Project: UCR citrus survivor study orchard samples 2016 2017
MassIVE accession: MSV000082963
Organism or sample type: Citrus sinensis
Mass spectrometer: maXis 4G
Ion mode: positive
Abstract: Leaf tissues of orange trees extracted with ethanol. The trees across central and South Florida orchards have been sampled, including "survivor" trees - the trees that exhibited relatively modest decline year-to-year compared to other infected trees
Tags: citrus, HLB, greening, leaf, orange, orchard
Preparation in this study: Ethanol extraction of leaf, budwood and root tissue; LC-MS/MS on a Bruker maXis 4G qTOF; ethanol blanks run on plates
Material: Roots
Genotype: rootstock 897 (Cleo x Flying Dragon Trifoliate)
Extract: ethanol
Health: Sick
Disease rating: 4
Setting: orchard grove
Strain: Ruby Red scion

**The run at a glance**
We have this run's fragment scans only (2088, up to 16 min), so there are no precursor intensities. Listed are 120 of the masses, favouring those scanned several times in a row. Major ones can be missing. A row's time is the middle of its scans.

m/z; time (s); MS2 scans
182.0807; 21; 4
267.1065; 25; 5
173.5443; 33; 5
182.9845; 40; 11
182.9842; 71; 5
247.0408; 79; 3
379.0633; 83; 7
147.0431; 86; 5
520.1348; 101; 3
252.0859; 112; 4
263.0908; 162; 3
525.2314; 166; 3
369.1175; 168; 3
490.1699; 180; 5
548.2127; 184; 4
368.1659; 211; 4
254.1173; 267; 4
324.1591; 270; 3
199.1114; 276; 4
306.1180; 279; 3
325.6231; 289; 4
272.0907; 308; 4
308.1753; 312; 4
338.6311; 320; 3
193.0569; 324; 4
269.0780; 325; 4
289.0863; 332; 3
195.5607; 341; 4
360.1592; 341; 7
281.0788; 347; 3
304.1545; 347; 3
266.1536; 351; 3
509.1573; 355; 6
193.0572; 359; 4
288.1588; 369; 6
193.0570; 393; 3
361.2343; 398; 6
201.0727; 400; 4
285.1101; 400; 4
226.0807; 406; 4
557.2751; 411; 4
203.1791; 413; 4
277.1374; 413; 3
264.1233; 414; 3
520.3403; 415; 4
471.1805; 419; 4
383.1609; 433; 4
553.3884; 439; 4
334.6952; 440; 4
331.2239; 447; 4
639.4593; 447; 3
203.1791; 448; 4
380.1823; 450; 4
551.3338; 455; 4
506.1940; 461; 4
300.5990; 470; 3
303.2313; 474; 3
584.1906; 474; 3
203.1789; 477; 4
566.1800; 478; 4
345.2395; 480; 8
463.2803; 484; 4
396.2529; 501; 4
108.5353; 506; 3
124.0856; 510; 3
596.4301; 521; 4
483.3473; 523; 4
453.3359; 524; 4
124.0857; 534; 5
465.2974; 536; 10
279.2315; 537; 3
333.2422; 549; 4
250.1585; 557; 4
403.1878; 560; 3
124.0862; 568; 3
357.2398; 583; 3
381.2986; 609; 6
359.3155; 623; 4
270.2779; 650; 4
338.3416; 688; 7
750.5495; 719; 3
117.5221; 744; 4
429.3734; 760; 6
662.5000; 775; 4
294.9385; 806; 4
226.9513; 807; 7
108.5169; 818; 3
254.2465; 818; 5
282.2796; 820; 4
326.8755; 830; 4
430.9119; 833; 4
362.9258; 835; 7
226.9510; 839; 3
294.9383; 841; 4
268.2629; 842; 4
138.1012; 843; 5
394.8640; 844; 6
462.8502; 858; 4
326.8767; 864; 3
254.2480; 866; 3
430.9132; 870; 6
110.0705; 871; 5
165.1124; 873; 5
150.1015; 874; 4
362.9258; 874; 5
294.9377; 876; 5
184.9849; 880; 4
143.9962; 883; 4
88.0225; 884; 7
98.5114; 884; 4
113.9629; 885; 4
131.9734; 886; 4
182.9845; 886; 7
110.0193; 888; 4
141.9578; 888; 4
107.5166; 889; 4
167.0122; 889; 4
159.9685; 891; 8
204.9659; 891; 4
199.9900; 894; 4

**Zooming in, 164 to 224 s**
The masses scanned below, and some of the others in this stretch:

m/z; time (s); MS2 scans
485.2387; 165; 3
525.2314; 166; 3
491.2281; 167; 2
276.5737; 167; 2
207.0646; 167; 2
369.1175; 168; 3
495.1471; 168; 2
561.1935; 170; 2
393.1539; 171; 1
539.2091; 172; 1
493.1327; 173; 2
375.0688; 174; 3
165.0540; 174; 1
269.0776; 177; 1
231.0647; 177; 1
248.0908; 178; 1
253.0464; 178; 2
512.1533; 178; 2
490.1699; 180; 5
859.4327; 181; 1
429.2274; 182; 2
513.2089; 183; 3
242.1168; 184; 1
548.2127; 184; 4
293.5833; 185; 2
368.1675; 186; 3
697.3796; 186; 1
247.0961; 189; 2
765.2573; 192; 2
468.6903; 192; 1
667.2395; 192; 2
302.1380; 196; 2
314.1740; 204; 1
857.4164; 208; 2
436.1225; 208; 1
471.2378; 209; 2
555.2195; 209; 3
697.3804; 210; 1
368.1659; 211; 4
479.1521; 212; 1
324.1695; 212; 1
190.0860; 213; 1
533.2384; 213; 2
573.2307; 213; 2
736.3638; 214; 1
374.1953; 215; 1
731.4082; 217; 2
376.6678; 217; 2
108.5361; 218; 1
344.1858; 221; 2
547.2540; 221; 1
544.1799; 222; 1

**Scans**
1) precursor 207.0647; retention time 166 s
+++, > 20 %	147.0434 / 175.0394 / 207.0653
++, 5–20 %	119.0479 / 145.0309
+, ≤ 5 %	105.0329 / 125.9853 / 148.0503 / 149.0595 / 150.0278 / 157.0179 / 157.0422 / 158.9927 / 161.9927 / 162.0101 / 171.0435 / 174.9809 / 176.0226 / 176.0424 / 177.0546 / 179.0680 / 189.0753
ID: [M+H-H2O]+ of C11H12O5: Sinapic acid, COc1cc(C=CC(=O)O)cc(OC)c1O, or an isomer much like it. Estimated probability 0.94.
Annotated peaks:
- 105.0329 = C7H5O+ loss of C4H6O3
- 119.0479 = C8H7O+ loss of C3H4O3
- 147.0434 = C9H7O2+ loss of C2H4O2
- 149.0595 = C9H9O2+ loss of C2H2O2
- 171.0435 = C11H7O2+ loss of 2 H2O
- 175.0394 = C10H7O3+ loss of CH4O
- 177.0546 = C10H9O3+ loss of CH2O
- 207.0653 = C11H11O4+ precursor
Possible structures for C11H12O5 [M+H-H2O]+ (probability):
- Sinapic acid, COc1cc(C=CC(=O)O)cc(OC)c1O 0.40
- none of these 0.60

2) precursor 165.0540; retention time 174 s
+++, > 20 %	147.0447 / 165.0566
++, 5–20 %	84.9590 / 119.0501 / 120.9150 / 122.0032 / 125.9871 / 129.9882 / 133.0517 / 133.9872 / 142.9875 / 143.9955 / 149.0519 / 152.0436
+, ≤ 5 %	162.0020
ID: Ion formula C9H9O3+; adduct and structure open. Estimated probability 0.95.
Annotated peaks:
- 119.0501 = C8H7O+ loss of CH2O2
- 147.0447 = C9H7O2+ loss of H2O

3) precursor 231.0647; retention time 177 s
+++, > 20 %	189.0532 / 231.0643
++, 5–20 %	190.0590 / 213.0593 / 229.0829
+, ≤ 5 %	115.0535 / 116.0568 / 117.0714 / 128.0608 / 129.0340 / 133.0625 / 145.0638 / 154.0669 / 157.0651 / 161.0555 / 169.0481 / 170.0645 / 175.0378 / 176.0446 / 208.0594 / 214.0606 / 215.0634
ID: Likely formula C13H10O4 ([M+H]+, ion C13H11O4+). Estimated probability 0.94.
Annotated peaks:
- 157.0651 = C11H9O+ loss of C2H2O3
- 189.0532 = C11H9O3+ loss of C2H2O
- 231.0643 = C13H11O4+ precursor
Possible structures for C13H10O4 [M+H]+ (probability):
- 7-hydroxy-6-(3-oxobut-1-en-1-yl)-2H-chromen-2-one, CC(=O)C=Cc1cc2ccc(=O)oc2cc1O 0.30
- 7-hydroxy-3-[(E)-3-oxobut-1-enyl]chromen-2-one, CC(=O)C=Cc1cc2ccc(O)cc2oc1=O 0.05
- none of these 0.65

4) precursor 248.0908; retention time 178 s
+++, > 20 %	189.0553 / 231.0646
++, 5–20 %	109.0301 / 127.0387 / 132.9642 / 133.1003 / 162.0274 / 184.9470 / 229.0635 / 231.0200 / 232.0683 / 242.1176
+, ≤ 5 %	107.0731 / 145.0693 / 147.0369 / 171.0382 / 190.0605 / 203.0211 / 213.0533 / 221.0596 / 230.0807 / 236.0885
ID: Comes out with scan 3, and the two masses fit one molecule, C13H10O4, as [M+H]+ there and [M+NH4]+ here. The ion is then C13H14NO4+.
Annotated peaks:
- 127.0387 = C6H7O3+ loss of C7H7NO
- 133.1003 = C10H13+ loss of C3HNO4
- 189.0553 = C11H9O3+ loss of C2H5NO
- 213.0533 = C13H9O3+ loss of H2O + NH3
- 230.0807 = C13H12NO3+ loss of H2O
- 231.0646 = C13H11O4+ loss of NH3

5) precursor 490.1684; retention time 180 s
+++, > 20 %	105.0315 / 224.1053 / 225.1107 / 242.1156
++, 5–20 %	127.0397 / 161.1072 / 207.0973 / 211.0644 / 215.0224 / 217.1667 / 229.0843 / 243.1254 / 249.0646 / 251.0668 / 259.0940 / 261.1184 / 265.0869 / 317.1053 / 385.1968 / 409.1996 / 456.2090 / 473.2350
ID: Best ion formula, uncertain: C24H28NO10+. This scan alone may not settle the call. Estimated probability 0.73.
Annotated peaks:
- 127.0397 = C6H7O3+
- 224.1053 = C15H14NO+
- 229.0843 = C14H13O3+
- 242.1156 = C15H16NO2+
- 259.0940 = C15H15O4+
- 265.0869 = C17H13O3+
Possible structures for C24H27NO10 [M+H]+ (probability):
- O=C(O)CC(=O)OCC1OC(OC(CNC(=O)c2ccccc2)c2ccccc2)C(O)C(O)C1O (in silico) 0.14
- none of these 0.86

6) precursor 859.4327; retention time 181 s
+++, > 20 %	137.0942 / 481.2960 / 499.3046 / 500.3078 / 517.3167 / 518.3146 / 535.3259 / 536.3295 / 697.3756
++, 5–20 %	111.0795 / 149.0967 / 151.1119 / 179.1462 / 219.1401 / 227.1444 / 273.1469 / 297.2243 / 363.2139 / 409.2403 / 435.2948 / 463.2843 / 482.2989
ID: Likely formula C42H66O18 ([M+H]+, ion C42H67O18+). Estimated probability 0.87.
Annotated peaks:
- 111.0795 = C7H11O+
- 149.0967 = C10H13O+
- 151.1119 = C10H15O+
- 227.1444 = C16H19O+
- 273.1469 = C17H21O3+
- 363.2139 = C21H31O5+
- 435.2948 = C22H43O8+
- 463.2843 = C30H39O4+
- 499.3046 = C30H43O6+
- 535.3259 = C30H47O8+
- 697.3756 = C36H57O13+ loss of C6H10O5

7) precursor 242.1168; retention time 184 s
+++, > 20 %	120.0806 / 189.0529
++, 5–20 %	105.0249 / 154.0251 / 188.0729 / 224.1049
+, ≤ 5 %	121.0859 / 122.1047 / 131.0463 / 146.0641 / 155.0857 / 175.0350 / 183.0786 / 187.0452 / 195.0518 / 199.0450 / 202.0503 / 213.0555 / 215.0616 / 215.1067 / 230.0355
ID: Likely formula C15H15NO2 ([M+H]+, ion C15H16NO2+). Estimated probability 0.93.
Annotated peaks:
- 120.0806 = C8H10N+ loss of C7H6O2
- 183.0786 = C13H11O+ loss of C2H5NO
- 224.1049 = C15H14NO+ loss of H2O
Possible structures for C15H15NO2 [M+H]+ (probability):
- (2-amino-1-phenylethyl) benzoate, NCC(OC(=O)c1ccccc1)c1ccccc1 0.08
- 2-(4-aminophenyl)ethyl benzoate, Nc1ccc(CCOC(=O)c2ccccc2)cc1 0.04
- none of these 0.88

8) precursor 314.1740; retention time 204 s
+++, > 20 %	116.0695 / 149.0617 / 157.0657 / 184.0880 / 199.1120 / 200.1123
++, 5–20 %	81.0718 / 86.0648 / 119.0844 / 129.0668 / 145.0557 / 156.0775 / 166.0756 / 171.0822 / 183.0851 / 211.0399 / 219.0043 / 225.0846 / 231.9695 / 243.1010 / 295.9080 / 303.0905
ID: Best ion formula, uncertain: C19H24NO3+. Estimated probability 0.84.
Annotated peaks:
- 116.0695 = C5H10NO2+ loss of C14H14O
- 119.0844 = C9H11+ loss of C10H13NO3
- 157.0657 = C11H9O+ loss of C8H15NO2
- 199.1120 = C14H15O+ loss of C5H9NO2
- 243.1010 = C15H15O3+ loss of C4H9N

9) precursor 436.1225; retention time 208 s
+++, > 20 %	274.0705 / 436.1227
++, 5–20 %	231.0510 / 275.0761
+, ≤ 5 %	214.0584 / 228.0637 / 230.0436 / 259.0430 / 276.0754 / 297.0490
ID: Likely formula C20H21NO10 ([M+H]+, ion C20H22NO10+). Estimated probability 0.92.
Annotated peaks:
- 231.0510 = C9H11O7+
- 274.0705 = C14H12NO5+ loss of C6H10O5
- 436.1227 = C20H22NO10+ precursor

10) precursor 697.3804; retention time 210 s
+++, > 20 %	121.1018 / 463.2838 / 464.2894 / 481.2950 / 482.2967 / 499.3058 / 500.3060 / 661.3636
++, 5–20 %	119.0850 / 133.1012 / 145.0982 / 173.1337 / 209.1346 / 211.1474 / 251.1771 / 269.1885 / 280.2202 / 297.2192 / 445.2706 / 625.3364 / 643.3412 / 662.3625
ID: Likely formula C36H56O13 ([M+H]+, ion C36H57O13+). Some main peaks are unassigned, so the spectrum may be mixed.

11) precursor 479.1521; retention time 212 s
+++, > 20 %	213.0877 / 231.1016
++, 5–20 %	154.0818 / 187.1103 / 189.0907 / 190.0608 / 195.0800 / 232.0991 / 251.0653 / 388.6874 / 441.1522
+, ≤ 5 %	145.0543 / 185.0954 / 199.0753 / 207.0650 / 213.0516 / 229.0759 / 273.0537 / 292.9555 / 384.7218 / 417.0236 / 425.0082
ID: Best ion formula, uncertain: C21H28NaO11+. Estimated probability 0.81.
Annotated peaks:
- 185.0954 = C13H13O+
- 189.0907 = C12H13O2+
- 195.0800 = C14H11O+
- 199.0753 = C13H11O2+
- 207.0650 = C11H11O4+
- 213.0877 = C12H14NaO2+
- 231.1016 = C14H15O3+
- 251.0653 = C14H12NaO3+

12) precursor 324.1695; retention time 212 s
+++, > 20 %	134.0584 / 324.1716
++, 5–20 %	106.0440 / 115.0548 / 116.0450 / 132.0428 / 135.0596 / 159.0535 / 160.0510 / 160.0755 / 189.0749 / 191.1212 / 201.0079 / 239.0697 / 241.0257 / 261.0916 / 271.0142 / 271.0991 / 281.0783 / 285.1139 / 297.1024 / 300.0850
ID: Likely formula C19H21N3O2 ([M+H]+, ion C19H22N3O2+). This scan alone may not settle the call. Estimated probability 0.91.
Annotated peaks:
- 115.0548 = C9H7+
- 116.0450 = C3H6N3O2+
- 132.0428 = C8H6NO+ loss of C11H16N2O
- 134.0584 = C8H8NO+ loss of C11H14N2O
- 160.0510 = C8H6N3O+ loss of C11H16O
- 160.0755 = C10H10NO+ loss of C9H12N2O
- 324.1716 = C19H22N3O2+ precursor
Possible structures for C19H21N3O2 [M+H]+ (probability):
- CNc1ccccc1C(=O)N1CC2CC(C1)c1cccc(=O)n1C2 (in silico) 0.12
- none of these 0.88

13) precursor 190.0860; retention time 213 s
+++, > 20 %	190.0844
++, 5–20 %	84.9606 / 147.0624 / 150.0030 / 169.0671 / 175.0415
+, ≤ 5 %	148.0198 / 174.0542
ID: Ion formula C11H12NO2+; adduct and structure open. This scan alone may not settle the call.

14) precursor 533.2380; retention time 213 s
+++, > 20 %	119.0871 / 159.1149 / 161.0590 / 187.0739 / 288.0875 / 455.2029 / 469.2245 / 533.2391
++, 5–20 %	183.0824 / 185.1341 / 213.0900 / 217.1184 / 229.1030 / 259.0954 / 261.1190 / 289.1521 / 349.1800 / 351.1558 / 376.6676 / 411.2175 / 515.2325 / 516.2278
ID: Precursor loses CH2O2 + H2O to 469.2245. No formula scored well. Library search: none.

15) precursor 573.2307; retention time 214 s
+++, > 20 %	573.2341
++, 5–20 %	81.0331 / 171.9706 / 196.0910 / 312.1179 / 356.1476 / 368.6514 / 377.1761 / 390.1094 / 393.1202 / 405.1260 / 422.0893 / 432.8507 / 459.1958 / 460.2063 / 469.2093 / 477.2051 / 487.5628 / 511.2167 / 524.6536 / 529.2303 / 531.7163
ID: Best ion formula, uncertain: C28H38NaO11+. Another ion of the same compound would help confirm this. Estimated probability 0.70.
Annotated peaks:
- 81.0331 = C5H5O+
- 377.1761 = C15H30NaO9+ loss of C13H8O2
- 393.1202 = C19H21O9+ loss of C9H17NaO2
- 459.1958 = C23H32NaO8+ loss of C5H6O3
- 469.2093 = C23H33O10+ loss of C5H5NaO
- 477.2051 = C23H34NaO9+ loss of C5H4O2
- 573.2341 = C28H38NaO11+ precursor

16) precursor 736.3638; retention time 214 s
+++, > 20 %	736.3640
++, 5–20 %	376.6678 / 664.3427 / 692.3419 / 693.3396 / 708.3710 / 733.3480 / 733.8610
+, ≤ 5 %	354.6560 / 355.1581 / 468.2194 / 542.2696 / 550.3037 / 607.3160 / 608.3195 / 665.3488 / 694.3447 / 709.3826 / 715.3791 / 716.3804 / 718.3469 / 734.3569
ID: Likely formula C35H51N7O9 ([M+Na]+, ion C35H51N7NaO9+).

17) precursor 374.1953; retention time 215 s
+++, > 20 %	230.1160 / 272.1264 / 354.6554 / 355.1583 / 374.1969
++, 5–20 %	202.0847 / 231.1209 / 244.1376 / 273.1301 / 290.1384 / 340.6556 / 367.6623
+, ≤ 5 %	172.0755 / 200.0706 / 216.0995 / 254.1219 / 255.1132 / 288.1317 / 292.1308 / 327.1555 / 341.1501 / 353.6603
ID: Ion formula C21H28NO5+; adduct and structure open. This scan alone may not settle the call.

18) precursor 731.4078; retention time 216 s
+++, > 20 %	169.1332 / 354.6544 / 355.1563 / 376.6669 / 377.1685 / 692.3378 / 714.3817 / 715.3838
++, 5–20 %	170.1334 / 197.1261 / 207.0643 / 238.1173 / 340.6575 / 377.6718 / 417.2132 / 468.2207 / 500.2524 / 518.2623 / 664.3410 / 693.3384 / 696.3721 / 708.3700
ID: Appears at about the same time as scan 16, and together they fit one molecule, C35H51N7O9, as [M+Na]+ there and [M+NH4]+ here. So this ion is probably C35H55N8O9+.
Annotated peaks:
- 169.1332 = C9H17N2O+
- 207.0643 = C11H11O4+
- 238.1173 = C11H16N3O3+
- 500.2524 = C25H34N5O6+
- 518.2623 = C25H36N5O7+
- 664.3410 = C34H46N7O7+
- 696.3721 = C35H50N7O8+ loss of H2O + NH3
- 714.3817 = C35H52N7O9+ loss of NH3
Possible structures for C35H51N7O9 [M+NH4]+ (probability):
- CC(C)C1NC(=O)C2CCCN2C(=O)C(C(C)C)NC(=O)C2CCCN2C(=O)C(C(C)O)NC(=O)CNC(=O)C(Cc2ccc(O)cc2)NC1=O (in silico) 0.10
- none of these 0.90

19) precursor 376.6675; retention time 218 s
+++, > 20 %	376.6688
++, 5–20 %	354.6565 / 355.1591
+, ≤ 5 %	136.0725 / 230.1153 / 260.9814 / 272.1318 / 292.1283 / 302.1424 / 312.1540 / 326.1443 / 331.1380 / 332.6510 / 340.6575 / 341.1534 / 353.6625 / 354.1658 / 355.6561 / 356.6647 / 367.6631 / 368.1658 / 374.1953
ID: Reads as inorganic or metal-containing ion. This scan alone may not settle the call. Estimated probability 0.78.

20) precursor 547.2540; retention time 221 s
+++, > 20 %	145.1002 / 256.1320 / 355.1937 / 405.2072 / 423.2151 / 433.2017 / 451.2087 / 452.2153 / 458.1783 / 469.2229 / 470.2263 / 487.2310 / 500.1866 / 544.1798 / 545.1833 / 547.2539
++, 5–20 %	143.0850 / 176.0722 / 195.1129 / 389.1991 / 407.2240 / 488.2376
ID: Best ion formula, uncertain: C29H39O10+. Estimated probability 0.55.
Annotated peaks:
- 143.0850 = C11H11+
- 145.1002 = C11H13+
- 355.1937 = C15H31O9+ loss of C14H8O
- 405.2072 = C26H29O4+
- 423.2151 = C26H31O5+ loss of C3H8O5
- 433.2017 = C27H29O5+
- 451.2087 = C27H31O6+
- 469.2229 = C27H33O7+ loss of C2H6O3
- 487.2310 = C27H35O8+ loss of C2H4O2
- 547.2539 = C29H39O10+ precursor
Possible structures for C29H38O10 [M+H]+ (probability):
- Methyl nomilinate, COC(=O)CC(OC(C)=O)C1(C)C(C(C)(C)O)CC(=O)C2(C)C1CCC1(C)C(c3ccoc3)OC(=O)C3OC312 0.06
- C=C1C2CCC3(C)C(C4=CC(O)OC4=O)OC(=O)CC13OC1CC(OC(C)=O)C(C)(C)C(CC(=O)OC)C12C 0.05
- COC(=O)CC1(O)C(C)(C(=O)c2ccoc2)CCC2C3(C)C(OC(C)=O)CC(=O)OC(C)(C)C3CC(=O)C21C 0.03
- none of these 0.86

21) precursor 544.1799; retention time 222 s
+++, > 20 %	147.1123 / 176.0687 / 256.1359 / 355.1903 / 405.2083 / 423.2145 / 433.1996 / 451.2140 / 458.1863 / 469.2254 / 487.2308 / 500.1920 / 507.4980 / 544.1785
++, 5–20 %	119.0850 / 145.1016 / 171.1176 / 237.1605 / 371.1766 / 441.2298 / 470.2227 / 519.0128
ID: Best ion formula, uncertain: C25H31NNaO11+. Another ion of the same compound would help confirm this.

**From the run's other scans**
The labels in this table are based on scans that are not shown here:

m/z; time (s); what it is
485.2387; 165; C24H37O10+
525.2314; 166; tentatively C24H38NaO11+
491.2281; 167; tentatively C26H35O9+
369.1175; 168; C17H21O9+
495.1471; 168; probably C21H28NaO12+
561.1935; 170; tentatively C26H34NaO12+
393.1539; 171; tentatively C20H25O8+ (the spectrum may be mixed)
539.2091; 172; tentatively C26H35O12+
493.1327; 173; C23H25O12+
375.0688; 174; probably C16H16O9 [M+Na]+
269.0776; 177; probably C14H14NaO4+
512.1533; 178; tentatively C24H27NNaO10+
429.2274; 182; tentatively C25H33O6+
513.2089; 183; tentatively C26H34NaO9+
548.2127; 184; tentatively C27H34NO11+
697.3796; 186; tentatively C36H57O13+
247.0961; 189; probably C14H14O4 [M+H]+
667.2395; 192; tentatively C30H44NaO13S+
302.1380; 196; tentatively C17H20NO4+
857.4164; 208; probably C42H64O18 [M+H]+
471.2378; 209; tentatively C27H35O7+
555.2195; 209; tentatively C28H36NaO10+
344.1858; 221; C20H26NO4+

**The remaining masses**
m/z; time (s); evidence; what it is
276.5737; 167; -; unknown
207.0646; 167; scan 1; Sinapic acid or an isomer, C11H12O5 [M+H-H2O]+
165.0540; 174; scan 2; C9H9O3+
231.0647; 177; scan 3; probably C13H10O4 [M+H]+
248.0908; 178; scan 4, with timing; probably [M+NH4]+ of the molecule that gives 231.0647 (C13H10O4)
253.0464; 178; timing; probably [M+Na]+ of the molecule that gives 231.0647 (C13H10O4)
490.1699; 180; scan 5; tentatively C24H28NO10+
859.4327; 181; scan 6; probably C42H66O18 [M+H]+
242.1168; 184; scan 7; probably C15H15NO2 [M+H]+
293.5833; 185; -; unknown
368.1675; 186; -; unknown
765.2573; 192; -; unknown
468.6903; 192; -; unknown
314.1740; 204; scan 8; tentatively C19H24NO3+
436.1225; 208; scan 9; probably C20H21NO10 [M+H]+
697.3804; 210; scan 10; probably C36H56O13 [M+H]+ (the spectrum may be mixed)
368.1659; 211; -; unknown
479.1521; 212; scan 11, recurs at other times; tentatively C21H28NaO11+ (perhaps background, or a peak's tail)
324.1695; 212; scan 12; probably C19H21N3O2 [M+H]+
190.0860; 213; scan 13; probably C11H12NO2+
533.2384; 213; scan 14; unknown
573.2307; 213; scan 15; tentatively C28H38NaO11+
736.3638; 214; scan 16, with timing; probably [M+Na]+ of the molecule that gives 731.4082 (C35H51N7O9)
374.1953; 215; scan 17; probably C21H28NO5+
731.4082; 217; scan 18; probably C35H51N7O9 [M+NH4]+
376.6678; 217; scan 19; probably an inorganic or metal-containing ion
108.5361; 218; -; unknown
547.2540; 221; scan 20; tentatively C29H39O10+
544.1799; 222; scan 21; tentatively C25H31NNaO11+

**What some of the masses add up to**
- At 177 s, 3 masses probably come from one molecule, C13H10O4: 231.0647 [M+H]+, 253.0464 [M+Na]+ and 248.0908 [M+NH4]+.
- At 217 s, 2 masses probably come from one molecule, C35H51N7O9: 731.4082 [M+NH4]+ and 736.3638 [M+Na]+.